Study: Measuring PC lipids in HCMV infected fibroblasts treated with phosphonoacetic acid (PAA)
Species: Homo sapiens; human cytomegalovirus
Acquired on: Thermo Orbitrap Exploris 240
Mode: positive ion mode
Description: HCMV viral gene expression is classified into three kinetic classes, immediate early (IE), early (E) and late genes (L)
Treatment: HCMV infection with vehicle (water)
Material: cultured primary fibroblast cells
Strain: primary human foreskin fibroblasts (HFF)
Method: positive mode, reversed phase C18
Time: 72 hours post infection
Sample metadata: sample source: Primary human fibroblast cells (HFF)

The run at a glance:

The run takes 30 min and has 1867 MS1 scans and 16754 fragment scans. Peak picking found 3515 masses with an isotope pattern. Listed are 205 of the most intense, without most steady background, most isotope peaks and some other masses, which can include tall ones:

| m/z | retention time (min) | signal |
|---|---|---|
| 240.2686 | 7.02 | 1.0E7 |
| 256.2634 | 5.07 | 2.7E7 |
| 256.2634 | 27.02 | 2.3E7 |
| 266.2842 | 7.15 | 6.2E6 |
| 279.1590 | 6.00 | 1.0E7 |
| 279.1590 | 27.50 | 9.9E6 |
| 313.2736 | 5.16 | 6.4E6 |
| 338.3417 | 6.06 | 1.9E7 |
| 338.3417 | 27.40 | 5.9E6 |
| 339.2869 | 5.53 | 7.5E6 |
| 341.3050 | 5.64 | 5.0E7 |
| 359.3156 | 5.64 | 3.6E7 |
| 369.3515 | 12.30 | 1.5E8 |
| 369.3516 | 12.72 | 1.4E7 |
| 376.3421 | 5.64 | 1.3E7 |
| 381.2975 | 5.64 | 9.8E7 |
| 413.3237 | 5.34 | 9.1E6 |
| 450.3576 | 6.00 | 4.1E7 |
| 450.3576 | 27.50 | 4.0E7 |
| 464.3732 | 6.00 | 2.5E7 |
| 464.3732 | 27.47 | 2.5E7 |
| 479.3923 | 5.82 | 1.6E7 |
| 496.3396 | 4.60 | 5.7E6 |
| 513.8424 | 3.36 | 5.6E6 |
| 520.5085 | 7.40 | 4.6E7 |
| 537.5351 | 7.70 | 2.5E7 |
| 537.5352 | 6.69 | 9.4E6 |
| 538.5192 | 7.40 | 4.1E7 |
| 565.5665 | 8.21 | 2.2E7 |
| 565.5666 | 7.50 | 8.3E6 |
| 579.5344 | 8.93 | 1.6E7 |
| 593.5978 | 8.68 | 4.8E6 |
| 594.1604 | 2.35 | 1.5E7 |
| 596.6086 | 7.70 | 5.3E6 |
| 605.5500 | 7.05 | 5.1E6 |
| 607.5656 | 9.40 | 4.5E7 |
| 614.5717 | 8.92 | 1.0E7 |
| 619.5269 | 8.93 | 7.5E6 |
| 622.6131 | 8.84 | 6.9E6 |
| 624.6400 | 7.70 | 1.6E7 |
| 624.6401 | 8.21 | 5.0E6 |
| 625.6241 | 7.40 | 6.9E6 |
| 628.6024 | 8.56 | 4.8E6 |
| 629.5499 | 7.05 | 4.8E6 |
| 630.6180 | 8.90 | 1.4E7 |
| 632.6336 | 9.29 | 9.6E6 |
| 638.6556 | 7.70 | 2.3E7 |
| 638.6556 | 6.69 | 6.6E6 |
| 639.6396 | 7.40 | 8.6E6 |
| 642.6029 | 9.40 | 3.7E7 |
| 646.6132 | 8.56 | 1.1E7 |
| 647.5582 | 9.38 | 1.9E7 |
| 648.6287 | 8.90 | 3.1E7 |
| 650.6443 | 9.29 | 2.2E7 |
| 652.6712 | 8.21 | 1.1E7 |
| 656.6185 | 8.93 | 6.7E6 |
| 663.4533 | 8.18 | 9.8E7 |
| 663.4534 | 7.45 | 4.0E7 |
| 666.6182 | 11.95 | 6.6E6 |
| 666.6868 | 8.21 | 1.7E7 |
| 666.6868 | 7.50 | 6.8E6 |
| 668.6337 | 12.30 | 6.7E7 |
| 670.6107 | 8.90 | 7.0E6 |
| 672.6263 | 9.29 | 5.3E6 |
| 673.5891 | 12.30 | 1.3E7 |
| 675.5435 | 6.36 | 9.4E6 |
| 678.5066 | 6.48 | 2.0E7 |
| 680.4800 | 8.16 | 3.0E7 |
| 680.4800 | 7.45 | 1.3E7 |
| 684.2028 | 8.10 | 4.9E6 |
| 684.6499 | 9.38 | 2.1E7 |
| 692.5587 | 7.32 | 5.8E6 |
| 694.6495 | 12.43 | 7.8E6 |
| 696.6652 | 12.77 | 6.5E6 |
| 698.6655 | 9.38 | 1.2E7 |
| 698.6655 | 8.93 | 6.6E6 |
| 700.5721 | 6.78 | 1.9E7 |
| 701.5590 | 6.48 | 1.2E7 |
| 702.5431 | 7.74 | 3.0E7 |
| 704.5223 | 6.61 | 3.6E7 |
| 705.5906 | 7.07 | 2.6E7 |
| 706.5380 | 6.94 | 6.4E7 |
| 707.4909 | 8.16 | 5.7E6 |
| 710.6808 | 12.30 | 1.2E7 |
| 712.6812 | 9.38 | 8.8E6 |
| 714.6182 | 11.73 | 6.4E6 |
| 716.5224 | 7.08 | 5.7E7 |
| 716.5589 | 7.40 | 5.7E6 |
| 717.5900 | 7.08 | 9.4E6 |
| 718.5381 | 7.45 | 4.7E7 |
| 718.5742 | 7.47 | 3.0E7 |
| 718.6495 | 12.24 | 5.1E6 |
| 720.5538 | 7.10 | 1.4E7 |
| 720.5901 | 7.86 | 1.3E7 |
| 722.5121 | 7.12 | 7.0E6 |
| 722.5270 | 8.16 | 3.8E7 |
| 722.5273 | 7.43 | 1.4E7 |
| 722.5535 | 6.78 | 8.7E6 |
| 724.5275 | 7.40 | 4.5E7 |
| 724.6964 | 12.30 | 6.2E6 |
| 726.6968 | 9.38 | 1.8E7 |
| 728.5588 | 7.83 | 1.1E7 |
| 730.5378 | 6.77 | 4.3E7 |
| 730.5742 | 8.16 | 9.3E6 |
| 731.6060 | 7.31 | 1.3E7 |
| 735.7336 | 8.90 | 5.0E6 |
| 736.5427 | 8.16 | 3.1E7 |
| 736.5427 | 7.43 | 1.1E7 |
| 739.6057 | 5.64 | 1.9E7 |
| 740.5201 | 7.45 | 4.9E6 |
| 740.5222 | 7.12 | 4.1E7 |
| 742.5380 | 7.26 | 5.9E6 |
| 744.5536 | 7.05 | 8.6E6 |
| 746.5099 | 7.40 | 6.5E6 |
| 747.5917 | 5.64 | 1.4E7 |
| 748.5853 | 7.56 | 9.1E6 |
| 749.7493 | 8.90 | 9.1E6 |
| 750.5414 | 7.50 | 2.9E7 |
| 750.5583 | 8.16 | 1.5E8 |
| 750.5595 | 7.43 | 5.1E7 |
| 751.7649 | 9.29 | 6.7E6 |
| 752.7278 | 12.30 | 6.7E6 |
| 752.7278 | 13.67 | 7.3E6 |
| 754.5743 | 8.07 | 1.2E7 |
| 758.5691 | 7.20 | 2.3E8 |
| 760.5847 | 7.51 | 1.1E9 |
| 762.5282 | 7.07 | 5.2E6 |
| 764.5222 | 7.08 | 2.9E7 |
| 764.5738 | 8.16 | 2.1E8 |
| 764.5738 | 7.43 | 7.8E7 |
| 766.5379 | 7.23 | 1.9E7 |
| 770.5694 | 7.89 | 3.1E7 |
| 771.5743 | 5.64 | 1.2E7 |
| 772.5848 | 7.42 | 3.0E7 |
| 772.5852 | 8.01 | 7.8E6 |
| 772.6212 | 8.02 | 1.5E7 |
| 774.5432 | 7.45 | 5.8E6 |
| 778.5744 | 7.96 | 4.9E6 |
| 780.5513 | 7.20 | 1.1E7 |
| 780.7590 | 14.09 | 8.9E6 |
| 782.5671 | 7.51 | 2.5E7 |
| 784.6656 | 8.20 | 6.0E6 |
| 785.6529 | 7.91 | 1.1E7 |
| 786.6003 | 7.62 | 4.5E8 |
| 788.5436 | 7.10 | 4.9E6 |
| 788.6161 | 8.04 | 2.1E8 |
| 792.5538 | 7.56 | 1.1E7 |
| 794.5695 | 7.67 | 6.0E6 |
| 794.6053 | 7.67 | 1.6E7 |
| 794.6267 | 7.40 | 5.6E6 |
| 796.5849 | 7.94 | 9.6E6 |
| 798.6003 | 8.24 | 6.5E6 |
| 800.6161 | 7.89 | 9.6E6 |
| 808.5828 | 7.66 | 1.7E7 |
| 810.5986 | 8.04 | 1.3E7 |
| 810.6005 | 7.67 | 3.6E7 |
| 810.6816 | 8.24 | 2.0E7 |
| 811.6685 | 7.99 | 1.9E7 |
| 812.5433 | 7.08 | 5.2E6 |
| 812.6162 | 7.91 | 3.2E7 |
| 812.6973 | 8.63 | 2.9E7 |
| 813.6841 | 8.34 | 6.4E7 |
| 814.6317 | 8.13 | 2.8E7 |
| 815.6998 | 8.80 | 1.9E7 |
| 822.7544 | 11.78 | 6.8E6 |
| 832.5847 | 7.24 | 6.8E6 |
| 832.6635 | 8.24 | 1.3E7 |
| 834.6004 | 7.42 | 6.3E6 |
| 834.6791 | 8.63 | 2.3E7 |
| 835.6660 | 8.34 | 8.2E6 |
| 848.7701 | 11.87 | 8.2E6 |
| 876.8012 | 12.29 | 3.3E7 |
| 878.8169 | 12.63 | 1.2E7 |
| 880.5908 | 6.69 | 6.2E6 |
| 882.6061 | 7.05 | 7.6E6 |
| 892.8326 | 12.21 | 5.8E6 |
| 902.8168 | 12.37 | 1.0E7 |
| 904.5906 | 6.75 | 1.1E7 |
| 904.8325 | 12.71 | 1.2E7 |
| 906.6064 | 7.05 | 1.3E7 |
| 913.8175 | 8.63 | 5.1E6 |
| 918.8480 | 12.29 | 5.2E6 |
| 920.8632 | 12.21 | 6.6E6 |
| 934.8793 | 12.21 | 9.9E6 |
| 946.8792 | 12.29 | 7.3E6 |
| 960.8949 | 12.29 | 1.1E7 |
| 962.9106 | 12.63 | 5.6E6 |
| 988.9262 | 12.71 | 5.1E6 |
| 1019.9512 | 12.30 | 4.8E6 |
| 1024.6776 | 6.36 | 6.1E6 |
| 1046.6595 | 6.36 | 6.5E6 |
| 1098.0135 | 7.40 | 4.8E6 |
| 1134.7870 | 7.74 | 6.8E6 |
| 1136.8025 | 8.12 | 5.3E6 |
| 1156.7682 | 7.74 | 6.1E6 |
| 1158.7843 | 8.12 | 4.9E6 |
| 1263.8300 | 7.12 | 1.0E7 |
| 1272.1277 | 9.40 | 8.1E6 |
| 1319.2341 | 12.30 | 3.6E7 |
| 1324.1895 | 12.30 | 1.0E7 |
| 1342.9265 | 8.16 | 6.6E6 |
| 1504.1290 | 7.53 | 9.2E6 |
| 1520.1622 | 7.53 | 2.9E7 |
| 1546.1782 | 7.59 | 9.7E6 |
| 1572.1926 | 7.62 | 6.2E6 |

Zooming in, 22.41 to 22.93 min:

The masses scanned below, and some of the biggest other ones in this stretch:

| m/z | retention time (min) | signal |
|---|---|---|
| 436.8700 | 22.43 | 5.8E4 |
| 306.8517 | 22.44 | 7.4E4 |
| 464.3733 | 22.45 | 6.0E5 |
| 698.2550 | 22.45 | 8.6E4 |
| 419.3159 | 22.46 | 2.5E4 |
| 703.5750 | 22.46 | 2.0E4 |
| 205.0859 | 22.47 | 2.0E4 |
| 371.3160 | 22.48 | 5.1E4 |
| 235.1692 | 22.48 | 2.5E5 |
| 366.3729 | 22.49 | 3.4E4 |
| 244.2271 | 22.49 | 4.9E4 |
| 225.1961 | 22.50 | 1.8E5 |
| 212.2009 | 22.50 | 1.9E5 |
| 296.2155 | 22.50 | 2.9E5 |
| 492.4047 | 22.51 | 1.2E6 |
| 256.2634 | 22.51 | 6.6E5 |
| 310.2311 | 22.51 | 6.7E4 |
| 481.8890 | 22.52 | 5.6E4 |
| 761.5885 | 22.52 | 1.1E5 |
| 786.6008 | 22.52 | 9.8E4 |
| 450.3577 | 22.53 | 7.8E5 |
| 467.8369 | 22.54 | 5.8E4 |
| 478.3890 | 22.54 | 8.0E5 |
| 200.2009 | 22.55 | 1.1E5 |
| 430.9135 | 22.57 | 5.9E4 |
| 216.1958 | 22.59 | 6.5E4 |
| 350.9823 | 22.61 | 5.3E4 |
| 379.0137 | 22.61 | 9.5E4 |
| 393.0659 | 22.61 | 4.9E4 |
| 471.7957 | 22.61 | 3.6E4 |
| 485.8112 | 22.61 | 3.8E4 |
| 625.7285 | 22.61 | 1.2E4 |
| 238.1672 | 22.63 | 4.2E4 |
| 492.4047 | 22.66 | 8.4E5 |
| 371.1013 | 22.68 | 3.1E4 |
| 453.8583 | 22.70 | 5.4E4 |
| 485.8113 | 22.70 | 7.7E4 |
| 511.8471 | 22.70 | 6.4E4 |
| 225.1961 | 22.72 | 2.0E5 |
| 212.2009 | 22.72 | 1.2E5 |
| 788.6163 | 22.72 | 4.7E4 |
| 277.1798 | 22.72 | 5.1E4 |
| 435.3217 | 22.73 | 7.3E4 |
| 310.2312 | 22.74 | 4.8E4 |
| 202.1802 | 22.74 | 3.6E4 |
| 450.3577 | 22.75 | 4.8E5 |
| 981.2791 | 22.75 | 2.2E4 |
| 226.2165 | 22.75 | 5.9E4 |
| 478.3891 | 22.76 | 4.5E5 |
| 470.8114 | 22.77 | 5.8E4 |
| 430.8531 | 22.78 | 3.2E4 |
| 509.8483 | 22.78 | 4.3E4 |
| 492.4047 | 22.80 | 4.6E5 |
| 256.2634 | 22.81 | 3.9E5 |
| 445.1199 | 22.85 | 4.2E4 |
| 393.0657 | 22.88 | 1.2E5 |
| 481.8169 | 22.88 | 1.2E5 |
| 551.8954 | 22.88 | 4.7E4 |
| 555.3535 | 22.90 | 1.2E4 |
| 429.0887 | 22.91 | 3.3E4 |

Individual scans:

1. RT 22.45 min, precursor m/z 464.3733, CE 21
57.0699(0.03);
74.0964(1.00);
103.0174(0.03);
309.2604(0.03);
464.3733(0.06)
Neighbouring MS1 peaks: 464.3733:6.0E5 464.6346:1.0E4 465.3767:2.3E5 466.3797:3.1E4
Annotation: Ion formula probably C28H50NO4+. A better scan would help confirm this. Estimated probability 0.72.
Annotated peaks: 464.3733 = C28H50NO4+ (precursor) | 74.0964 = C4H12N+

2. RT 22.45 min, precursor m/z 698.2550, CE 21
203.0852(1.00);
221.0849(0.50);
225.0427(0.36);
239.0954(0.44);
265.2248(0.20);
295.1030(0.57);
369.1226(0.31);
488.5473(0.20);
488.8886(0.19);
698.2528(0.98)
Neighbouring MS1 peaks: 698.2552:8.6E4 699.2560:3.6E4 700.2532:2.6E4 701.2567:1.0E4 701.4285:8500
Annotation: Likely siloxane background ion. A better scan would help confirm this. Estimated probability 0.93.

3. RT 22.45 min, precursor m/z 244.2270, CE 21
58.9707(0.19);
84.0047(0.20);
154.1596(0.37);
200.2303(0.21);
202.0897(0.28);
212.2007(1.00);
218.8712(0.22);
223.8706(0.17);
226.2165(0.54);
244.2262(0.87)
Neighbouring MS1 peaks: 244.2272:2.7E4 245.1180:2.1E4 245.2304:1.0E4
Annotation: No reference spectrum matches. No formula scored well. Losses from the precursor: H2O to 226.2165, CH4O to 212.2007.

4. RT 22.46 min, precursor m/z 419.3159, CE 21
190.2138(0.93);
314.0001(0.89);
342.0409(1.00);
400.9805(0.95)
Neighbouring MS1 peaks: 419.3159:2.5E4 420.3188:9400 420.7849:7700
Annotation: Ion formula probably C26H43O4+. A better scan would help confirm this. Some main peaks are unassigned, so the spectrum may be mixed.

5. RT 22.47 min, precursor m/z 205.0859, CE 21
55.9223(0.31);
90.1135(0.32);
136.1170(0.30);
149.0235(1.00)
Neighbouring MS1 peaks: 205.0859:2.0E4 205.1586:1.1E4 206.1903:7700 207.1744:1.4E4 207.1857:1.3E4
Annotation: Ion formula C12H13O3+; adduct and structure open. Estimated probability 0.92.
Structure candidates for C12H14O4 [M+H-H2O]+, most likely first: Monobutyl phthalate, CCCCOC(=O)c1ccccc1C(=O)O (11%) | not listed (89%)
Annotated peaks: 149.0235 = C8H5O3+ loss of C4H8

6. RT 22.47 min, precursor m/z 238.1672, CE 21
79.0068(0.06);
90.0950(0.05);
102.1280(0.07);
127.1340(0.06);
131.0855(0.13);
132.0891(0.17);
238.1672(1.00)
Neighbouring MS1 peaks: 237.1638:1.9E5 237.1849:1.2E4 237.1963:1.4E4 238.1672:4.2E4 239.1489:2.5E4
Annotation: Ion formula C18H21+; adduct and structure open. What was isolated is the M+1 isotope of that ion.

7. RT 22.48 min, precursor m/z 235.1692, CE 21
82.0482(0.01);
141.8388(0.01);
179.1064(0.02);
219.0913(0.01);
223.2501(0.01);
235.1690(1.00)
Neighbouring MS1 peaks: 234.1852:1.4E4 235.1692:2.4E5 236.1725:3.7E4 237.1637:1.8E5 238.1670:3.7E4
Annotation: Ion formula probably C15H23O2+.

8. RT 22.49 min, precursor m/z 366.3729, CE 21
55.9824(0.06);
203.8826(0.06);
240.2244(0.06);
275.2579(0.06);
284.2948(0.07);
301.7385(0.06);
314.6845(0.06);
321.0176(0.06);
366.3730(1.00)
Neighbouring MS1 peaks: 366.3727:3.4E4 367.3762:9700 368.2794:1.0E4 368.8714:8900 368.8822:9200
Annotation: Ion formula probably C24H48NO+. A better scan would help confirm this.

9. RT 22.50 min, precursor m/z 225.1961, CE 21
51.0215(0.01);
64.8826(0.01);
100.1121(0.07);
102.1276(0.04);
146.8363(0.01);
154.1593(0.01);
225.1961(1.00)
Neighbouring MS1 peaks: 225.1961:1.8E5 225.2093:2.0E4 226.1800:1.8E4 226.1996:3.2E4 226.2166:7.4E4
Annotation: Ion formula C13H25N2O+; adduct and structure open. Estimated probability 1.00.
Annotated peaks: 225.1961 = C13H25N2O+ (precursor) | 154.1593 = C10H20N+ loss of C3H5NO | 102.1276 = C6H16N+ | 100.1121 = C6H14N+

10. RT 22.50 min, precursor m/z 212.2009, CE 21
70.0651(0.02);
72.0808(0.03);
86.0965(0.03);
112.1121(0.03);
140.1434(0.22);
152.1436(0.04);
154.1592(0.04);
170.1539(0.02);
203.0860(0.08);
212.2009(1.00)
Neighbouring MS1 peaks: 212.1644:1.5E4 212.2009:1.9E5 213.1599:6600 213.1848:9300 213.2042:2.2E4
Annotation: Ion formula C13H26NO+; adduct and structure open. Estimated probability 0.99.
Annotated peaks: 212.2009 = C13H26NO+ (precursor) | 170.1539 = C10H20NO+ loss of C3H6 | 154.1592 = C10H20N+ loss of C3H6O | 152.1436 = C10H18N+ loss of C3H8O | 140.1434 = C9H18N+ loss of C4H8O | 112.1121 = C7H14N+ | 86.0965 = C5H12N+ | 72.0808 = C4H10N+ | 70.0651 = C4H8N+

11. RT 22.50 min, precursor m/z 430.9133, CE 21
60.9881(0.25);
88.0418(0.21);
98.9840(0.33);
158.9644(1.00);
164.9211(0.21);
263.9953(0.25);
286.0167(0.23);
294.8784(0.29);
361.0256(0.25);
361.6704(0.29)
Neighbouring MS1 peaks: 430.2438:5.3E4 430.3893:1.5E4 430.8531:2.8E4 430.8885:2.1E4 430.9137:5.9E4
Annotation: Likely salt cluster ion. Estimated probability 0.65. The spectrum may be mixed.

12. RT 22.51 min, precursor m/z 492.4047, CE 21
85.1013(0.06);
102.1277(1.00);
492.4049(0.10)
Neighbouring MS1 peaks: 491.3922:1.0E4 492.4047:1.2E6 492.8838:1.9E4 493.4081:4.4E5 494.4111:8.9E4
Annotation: Ion formula probably C30H54NO4+. Estimated probability 0.68.
Annotated peaks: 492.4049 = C30H54NO4+ (precursor) | 102.1277 = C6H16N+ | 85.1013 = C6H13+

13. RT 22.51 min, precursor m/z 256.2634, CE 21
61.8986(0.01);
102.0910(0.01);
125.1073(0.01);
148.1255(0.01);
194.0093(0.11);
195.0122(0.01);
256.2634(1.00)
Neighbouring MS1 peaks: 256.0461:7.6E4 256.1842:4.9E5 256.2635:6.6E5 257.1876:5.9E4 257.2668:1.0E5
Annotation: Ion formula probably C16H34NO+. Possibly formed in the source.

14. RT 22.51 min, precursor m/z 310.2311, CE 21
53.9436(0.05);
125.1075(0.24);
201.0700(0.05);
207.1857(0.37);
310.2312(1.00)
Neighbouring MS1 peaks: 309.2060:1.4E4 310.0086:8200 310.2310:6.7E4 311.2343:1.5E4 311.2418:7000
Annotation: Tentatively N,N'-dicyclohexylthiomorpholine-4-carboximidamide, C1CCC(N=C(NC2CCCCC2)N2CCSCC2)CC1 (C17H31N3S, [M+H]+). A better scan would help confirm this. Estimated probability 0.52.
Structure candidates for C17H31N3S [M+H]+, most likely first: N,N'-dicyclohexylthiomorpholine-4-carboximidamide, C1CCC(N=C(NC2CCCCC2)N2CCSCC2)CC1 (52%) | not listed (48%)
Annotated peaks: 310.2312 = C17H32N3S+ (precursor) | 207.1857 = C13H23N2+ | 125.1075 = C7H13N2+

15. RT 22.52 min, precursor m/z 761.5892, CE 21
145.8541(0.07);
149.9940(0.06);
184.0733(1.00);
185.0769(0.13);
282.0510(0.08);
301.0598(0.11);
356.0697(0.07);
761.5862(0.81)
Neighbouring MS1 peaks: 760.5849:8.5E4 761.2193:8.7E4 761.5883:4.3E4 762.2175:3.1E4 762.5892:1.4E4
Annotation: Lipid PC 34:1 (C42H82NO8P, [M+H]+); chains and positions are not fixed. What was isolated is the M+1 isotope of that ion. Estimated probability 0.90. The spectrum may be mixed.

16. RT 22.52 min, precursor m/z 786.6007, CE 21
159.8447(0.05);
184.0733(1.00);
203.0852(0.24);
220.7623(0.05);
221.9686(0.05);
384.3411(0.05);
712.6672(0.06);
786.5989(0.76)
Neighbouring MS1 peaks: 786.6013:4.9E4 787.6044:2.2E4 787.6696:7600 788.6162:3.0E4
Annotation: phosphatidylcholine; PC 36:2; C44H84NO8P; [M+H]+.
Annotated peaks: 786.5989 = C44H85NO8P+ (precursor) | 203.0852 = C16H11+ | 184.0733 = C5H15NO4P+

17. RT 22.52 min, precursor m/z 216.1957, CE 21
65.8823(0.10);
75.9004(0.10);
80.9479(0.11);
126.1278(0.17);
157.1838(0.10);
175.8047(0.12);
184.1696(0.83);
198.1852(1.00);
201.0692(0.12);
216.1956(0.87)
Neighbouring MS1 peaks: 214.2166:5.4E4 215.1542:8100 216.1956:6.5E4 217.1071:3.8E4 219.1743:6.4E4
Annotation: C12H26NO2+; most likely C12H25NO2 as [M+H]+. No structure assigned. Estimated probability 0.88.
Annotated peaks: 216.1956 = C12H26NO2+ (precursor) | 198.1852 = C12H24NO+ loss of H2O | 184.1696 = C11H22NO+ loss of CH4O | 126.1278 = C8H16N+ loss of C4H10O2

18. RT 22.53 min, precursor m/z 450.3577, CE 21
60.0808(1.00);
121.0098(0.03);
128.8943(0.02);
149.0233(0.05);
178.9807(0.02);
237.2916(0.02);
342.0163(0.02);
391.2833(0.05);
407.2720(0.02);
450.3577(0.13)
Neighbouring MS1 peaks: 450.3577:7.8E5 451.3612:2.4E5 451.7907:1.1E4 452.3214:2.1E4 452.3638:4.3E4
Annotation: Ion formula C27H48NO4+; adduct and structure open. Estimated probability 0.97.
Annotated peaks: 450.3577 = C27H48NO4+ (precursor) | 391.2833 = C24H39O4+ loss of C3H9N | 149.0233 = C8H5O3+ | 60.0808 = C3H10N+

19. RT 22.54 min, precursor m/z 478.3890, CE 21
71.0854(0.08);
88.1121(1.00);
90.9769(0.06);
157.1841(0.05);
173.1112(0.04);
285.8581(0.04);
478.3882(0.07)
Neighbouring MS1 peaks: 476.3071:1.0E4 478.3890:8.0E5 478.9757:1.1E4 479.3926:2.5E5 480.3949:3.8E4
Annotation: Ion formula probably C29H52NO4+. Estimated probability 0.86.
Annotated peaks: 478.3882 = C29H52NO4+ (precursor) | 88.1121 = C5H14N+ | 71.0854 = C5H11+

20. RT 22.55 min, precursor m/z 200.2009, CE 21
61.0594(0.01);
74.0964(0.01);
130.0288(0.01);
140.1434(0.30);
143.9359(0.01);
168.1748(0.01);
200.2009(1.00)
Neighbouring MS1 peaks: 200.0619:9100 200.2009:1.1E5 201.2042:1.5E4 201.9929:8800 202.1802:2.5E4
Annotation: C12H26NO+; most likely C12H25NO as [M+H]+. No structure assigned. Estimated probability 0.76.
Annotated peaks: 200.2009 = C12H26NO+ (precursor) | 140.1434 = C9H18N+ loss of C3H8O

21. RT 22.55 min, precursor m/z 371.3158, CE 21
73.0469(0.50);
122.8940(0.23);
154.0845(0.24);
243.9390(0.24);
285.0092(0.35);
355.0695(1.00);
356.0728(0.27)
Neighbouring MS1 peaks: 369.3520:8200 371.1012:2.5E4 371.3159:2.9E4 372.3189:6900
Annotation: Likely siloxane background ion. Estimated probability 0.95.

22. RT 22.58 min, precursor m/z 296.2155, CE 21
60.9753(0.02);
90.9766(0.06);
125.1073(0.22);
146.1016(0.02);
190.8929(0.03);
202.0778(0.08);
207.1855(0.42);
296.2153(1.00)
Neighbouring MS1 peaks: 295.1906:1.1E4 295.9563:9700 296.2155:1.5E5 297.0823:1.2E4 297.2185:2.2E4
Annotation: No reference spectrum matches. Ranked ion formulas (unconfirmed): C16H30N3S+ 0.42.

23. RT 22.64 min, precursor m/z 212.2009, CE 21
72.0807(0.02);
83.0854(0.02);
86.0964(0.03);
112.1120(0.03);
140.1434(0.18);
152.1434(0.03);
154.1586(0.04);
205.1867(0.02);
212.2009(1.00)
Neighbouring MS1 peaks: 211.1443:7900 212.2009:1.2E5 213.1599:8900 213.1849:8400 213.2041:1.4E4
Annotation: Ion formula C13H26NO+; adduct and structure open. Estimated probability 0.99.
Annotated peaks: 212.2009 = C13H26NO+ (precursor) | 154.1586 = C10H20N+ loss of C3H6O | 152.1434 = C10H18N+ loss of C3H8O | 140.1434 = C9H18N+ loss of C4H8O | 112.1120 = C7H14N+ | 86.0964 = C5H12N+ | 83.0854 = C6H11+ | 72.0807 = C4H10N+

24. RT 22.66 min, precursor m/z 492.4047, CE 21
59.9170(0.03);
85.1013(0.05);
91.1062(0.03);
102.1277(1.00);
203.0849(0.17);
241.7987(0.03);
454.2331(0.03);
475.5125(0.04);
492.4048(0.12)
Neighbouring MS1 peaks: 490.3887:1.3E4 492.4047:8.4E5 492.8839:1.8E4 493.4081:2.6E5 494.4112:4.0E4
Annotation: Ion formula probably C30H54NO4+. Estimated probability 0.51.
Annotated peaks: 492.4048 = C30H54NO4+ (precursor) | 102.1277 = C6H16N+ | 85.1013 = C6H13+

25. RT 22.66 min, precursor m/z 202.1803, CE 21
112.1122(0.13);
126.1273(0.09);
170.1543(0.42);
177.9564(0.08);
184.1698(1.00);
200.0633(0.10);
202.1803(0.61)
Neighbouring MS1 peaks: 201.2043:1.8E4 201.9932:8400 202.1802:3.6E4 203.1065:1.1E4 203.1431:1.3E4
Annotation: C11H24NO2+; most likely C11H23NO2 as [M+H]+. No structure assigned. Estimated probability 0.97.
Structure candidates for C11H23NO2 [M+H]+, most likely first: 11-aminoundecanoicacid, NCCCCCCCCCCC(=O)O (11%) | not listed (89%)
Annotated peaks: 202.1803 = C11H24NO2+ (precursor) | 184.1698 = C11H22NO+ loss of H2O | 170.1543 = C10H20NO+ loss of CH4O | 126.1273 = C8H16N+ loss of C3H8O2 | 112.1122 = C7H14N+ loss of C4H10O2

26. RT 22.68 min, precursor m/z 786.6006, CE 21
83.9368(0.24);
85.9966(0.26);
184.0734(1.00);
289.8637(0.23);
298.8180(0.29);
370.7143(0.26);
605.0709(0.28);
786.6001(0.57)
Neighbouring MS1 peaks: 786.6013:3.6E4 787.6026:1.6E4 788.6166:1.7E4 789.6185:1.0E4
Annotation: phosphatidylcholine; PC 36:2; C44H84NO8P; [M+H]+.
Annotated peaks: 786.6001 = C44H85NO8P+ (precursor) | 184.0734 = C5H15NO4P+

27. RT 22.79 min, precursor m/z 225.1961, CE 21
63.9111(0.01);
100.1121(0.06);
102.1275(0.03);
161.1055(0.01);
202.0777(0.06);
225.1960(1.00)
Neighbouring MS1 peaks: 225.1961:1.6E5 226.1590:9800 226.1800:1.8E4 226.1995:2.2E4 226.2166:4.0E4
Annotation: Ion formula probably C13H25N2O+. Estimated probability 0.54.
Structure candidates for C13H24N2O [M+H]+, most likely first: Dicyclohexylurea, O=C(NC1CCCCC1)NC1CCCCC1 (36%) | not listed (64%)
Annotated peaks: 225.1960 = C13H25N2O+ (precursor) | 102.1275 = C6H16N+ | 100.1121 = C6H14N+

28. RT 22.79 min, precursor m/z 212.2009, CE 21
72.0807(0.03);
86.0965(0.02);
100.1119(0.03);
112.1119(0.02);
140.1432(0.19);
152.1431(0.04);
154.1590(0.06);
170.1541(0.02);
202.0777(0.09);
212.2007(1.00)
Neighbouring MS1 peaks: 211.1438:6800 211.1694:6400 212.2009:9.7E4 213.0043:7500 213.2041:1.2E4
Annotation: Ion formula C13H26NO+; adduct and structure open. Estimated probability 0.99.
Annotated peaks: 212.2007 = C13H26NO+ (precursor) | 170.1541 = C10H20NO+ loss of C3H6 | 154.1590 = C10H20N+ loss of C3H6O | 152.1431 = C10H18N+ loss of C3H8O | 140.1432 = C9H18N+ loss of C4H8O | 112.1119 = C7H14N+ | 100.1119 = C6H14N+ | 86.0965 = C5H12N+ | 72.0807 = C4H10N+

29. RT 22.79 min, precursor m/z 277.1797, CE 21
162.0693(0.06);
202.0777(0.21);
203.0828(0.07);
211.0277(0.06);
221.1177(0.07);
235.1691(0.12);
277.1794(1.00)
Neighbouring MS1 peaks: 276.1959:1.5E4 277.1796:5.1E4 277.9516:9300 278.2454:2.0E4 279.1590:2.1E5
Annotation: Ion formula C17H25O3+; adduct and structure open. A better scan would help confirm this.

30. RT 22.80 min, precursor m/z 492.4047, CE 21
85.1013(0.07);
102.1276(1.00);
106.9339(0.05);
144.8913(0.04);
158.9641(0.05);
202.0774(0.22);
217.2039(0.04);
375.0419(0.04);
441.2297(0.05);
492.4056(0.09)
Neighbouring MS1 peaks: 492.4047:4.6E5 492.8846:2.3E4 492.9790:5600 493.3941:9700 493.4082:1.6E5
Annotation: [M+H]+ of C30H53NO4; a weak lead is CCCCCCNC(=O)CCC(C)C1CCC2C3C(O)CC4CC(O)CCC4(C)C3CC(O)C12C or something close to it. A better scan would help confirm this. Estimated probability 0.67.
Structure candidates for C30H53NO4 [M+H]+, most likely first: CCCCCCNC(=O)CCC(C)C1CCC2C3C(O)CC4CC(O)CCC4(C)C3CC(O)C12C (36%) | CCCCCCNC(=O)CCC(C)C1CCC2C3C(O)C(O)C4CC(O)CCC4(C)C3CCC12C (in silico) (5%) | not listed (59%)
Annotated peaks: 492.4056 = C30H54NO4+ (precursor) | 102.1276 = C6H16N+ | 85.1013 = C6H13+

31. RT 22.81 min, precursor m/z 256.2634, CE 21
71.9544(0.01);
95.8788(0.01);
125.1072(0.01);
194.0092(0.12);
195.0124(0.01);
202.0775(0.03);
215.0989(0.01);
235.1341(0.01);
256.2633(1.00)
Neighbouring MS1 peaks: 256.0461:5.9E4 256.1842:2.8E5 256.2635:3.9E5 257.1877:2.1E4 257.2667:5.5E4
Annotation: Ion formula probably C16H34NO+. Another ion of the same compound would help confirm this.

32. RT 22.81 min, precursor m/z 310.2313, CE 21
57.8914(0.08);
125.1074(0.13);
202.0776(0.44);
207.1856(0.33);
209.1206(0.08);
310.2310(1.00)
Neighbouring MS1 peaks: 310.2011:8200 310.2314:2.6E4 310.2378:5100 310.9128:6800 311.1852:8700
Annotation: Ion formula probably C17H32N3S+. A better scan would help confirm this.

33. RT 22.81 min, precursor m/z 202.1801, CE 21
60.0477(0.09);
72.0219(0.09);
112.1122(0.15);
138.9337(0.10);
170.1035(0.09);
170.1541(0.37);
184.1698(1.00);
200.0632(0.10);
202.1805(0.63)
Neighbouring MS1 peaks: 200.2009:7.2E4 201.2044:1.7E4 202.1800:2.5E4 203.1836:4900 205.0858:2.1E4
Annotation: C11H24NO2+; most likely C11H23NO2 as [M+H]+. No structure assigned. Estimated probability 0.96.
Structure candidates for C11H23NO2 [M+H]+, most likely first: 11-aminoundecanoicacid, NCCCCCCCCCCC(=O)O (11%) | not listed (89%)
Annotated peaks: 202.1805 = C11H24NO2+ (precursor) | 184.1698 = C11H22NO+ loss of H2O | 170.1541 = C10H20NO+ loss of CH4O | 112.1122 = C7H14N+ loss of C4H10O2

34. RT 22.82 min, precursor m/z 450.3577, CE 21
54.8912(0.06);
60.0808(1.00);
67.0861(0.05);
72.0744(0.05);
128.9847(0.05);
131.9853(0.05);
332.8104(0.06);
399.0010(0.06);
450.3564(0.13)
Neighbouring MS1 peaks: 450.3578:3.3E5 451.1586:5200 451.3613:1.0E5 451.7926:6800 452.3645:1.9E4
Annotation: Ion formula C27H48NO4+; adduct and structure open. A better scan would help confirm this. Estimated probability 0.95.
Annotated peaks: 450.3564 = C27H48NO4+ (precursor) | 60.0808 = C3H10N+

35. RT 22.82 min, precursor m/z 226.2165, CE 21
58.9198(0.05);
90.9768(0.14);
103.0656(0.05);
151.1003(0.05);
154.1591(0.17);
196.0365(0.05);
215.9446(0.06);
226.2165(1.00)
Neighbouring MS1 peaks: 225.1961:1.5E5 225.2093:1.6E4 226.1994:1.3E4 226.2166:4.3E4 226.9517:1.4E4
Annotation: Ion formula C14H28NO+; adduct and structure open. A better scan would help confirm this.

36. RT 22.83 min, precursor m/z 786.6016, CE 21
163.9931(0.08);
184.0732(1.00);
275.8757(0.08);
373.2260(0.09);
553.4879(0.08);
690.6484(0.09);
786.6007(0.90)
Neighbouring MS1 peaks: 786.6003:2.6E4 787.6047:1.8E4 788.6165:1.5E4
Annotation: phosphatidylcholine; PC 36:2; C44H84NO8P; [M+H]+.
Annotated peaks: 786.6007 = C44H85NO8P+ (precursor) | 184.0732 = C5H15NO4P+

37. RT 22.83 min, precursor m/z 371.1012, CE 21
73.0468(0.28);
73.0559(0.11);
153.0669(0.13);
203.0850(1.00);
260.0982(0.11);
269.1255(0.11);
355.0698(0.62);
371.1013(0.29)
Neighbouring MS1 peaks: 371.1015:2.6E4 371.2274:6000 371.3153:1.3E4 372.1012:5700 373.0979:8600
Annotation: Likely siloxane background ion. Estimated probability 0.95.

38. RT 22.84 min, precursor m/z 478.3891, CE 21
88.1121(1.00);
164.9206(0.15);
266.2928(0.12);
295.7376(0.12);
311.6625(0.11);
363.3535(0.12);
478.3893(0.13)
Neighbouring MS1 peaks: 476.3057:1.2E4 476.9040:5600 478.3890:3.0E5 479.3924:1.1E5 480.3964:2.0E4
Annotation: Ion formula probably C29H52NO4+. Estimated probability 0.63.
Annotated peaks: 478.3893 = C29H52NO4+ (precursor) | 88.1121 = C5H14N+

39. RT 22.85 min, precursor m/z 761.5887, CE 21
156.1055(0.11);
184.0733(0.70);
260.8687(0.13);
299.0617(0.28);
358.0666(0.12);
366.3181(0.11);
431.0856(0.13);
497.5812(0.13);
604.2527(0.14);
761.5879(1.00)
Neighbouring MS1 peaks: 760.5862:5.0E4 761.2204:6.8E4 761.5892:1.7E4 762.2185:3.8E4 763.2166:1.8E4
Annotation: Ion formula C42H83NO8P+; adduct and structure open. What was isolated is the M+1 isotope of that ion. The spectrum may be mixed.

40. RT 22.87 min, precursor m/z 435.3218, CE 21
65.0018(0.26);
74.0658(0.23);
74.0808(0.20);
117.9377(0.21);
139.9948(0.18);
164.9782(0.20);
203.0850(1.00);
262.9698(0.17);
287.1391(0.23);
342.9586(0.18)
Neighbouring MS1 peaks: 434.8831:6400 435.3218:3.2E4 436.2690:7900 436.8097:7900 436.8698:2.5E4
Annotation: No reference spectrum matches. Ranked ion formulas (unconfirmed): C25H43N2O4+ 0.28.

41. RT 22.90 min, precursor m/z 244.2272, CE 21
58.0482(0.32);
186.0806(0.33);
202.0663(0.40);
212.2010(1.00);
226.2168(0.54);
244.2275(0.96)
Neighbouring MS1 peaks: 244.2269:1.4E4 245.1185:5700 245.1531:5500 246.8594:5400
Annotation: Ion formula C14H30NO2+; adduct and structure open. Estimated probability 0.97.
Annotated peaks: 244.2275 = C14H30NO2+ (precursor) | 226.2168 = C14H28NO+ loss of H2O | 212.2010 = C13H26NO+ loss of CH4O

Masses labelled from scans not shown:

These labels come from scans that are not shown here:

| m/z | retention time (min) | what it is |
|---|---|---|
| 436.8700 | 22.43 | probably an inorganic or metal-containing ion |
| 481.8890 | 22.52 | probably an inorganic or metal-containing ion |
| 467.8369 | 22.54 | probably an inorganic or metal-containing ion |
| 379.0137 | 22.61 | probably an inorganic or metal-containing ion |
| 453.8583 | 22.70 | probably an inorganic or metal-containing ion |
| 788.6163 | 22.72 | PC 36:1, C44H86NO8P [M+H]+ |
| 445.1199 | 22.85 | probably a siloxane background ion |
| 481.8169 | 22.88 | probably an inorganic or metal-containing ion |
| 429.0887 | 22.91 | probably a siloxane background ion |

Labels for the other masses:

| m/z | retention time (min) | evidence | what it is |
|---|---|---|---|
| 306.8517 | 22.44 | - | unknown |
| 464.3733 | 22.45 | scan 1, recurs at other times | tentatively C28H50NO4+ (perhaps background, or a peak's tail) |
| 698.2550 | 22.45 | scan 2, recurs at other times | probably a siloxane background ion (perhaps background, or a peak's tail) |
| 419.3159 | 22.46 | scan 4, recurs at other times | tentatively C26H43O4+ (the spectrum may be mixed) (perhaps background, or a peak's tail) |
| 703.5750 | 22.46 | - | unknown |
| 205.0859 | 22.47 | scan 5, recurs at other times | C12H13O3+ (perhaps background, or a peak's tail) |
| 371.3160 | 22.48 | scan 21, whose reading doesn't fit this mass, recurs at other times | unknown (perhaps background, or a peak's tail) |
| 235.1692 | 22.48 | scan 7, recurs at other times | tentatively C15H23O2+ (perhaps background, or a peak's tail) |
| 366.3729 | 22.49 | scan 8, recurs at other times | tentatively C24H48NO+ (perhaps background, or a peak's tail) |
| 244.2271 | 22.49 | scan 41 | C14H30NO2+ |
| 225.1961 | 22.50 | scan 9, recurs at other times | C13H25N2O+ (perhaps background, or a peak's tail) |
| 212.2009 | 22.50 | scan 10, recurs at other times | C13H26NO+ (perhaps background, or a peak's tail) |
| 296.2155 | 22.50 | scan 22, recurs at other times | unknown (perhaps background, or a peak's tail) |
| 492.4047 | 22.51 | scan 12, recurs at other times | tentatively C30H54NO4+ (perhaps background, or a peak's tail) |
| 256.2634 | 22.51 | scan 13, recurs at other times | tentatively C16H34NO+ (perhaps background, or a peak's tail) |
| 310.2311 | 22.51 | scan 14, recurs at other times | tentatively N,N'-dicyclohexylthiomorpholine-4-carboximidamide, C17H31N3S [M+H]+ (perhaps background, or a peak's tail) |
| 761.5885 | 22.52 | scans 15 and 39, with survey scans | probably an isotope peak of 760.5853 |
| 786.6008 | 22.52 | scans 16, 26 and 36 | PC 36:2, C44H84NO8P [M+H]+ |
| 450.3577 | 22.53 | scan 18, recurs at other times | C27H48NO4+ (perhaps background, or a peak's tail) |
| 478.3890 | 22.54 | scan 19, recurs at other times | tentatively C29H52NO4+ (perhaps background, or a peak's tail) |
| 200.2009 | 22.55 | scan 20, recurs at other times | probably C12H25NO [M+H]+ (perhaps background, or a peak's tail) |
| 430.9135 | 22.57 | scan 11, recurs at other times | probably a salt cluster ion (perhaps background, or a peak's tail) |
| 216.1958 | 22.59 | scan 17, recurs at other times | probably C12H25NO2 [M+H]+ (perhaps background, or a peak's tail) |
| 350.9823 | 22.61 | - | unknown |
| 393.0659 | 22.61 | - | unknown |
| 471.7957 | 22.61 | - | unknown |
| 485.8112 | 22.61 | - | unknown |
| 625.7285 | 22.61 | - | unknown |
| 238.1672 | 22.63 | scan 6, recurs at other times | perhaps an isotope peak of C18H21+ (perhaps background, or a peak's tail) |
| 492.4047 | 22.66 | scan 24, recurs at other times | tentatively C30H54NO4+ (perhaps background, or a peak's tail) |
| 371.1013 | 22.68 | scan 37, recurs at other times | probably a siloxane background ion (perhaps background, or a peak's tail) |
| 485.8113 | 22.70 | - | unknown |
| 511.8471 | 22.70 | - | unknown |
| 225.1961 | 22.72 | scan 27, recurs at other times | tentatively C13H25N2O+ (perhaps background, or a peak's tail) |
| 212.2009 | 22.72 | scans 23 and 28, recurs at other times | C13H26NO+ (perhaps background, or a peak's tail) |
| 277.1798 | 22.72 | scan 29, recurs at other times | probably C17H25O3+ (perhaps background, or a peak's tail) |
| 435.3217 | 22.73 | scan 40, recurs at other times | unknown (perhaps background, or a peak's tail) |
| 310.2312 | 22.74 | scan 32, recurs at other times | tentatively C17H32N3S+ (perhaps background, or a peak's tail) |
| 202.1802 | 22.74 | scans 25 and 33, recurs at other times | probably C11H23NO2 [M+H]+ (perhaps background, or a peak's tail) |
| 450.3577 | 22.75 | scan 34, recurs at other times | probably C27H48NO4+ (perhaps background, or a peak's tail) |
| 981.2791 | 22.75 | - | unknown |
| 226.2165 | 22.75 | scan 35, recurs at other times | probably C14H28NO+ (perhaps background, or a peak's tail) |
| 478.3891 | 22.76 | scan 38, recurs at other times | tentatively C29H52NO4+ (perhaps background, or a peak's tail) |
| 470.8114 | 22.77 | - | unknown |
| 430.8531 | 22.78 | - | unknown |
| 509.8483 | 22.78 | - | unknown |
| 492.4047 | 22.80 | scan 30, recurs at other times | tentatively CCCCCCNC(=O)CCC(C)C1CCC2C3C(O)CC4CC(O)CCC4(C)C3CC(O)C12C or an isomer, C30H53NO4 [M+H]+ (perhaps background, or a peak's tail) |
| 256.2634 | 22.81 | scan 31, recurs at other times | tentatively C16H34NO+ (perhaps background, or a peak's tail) |
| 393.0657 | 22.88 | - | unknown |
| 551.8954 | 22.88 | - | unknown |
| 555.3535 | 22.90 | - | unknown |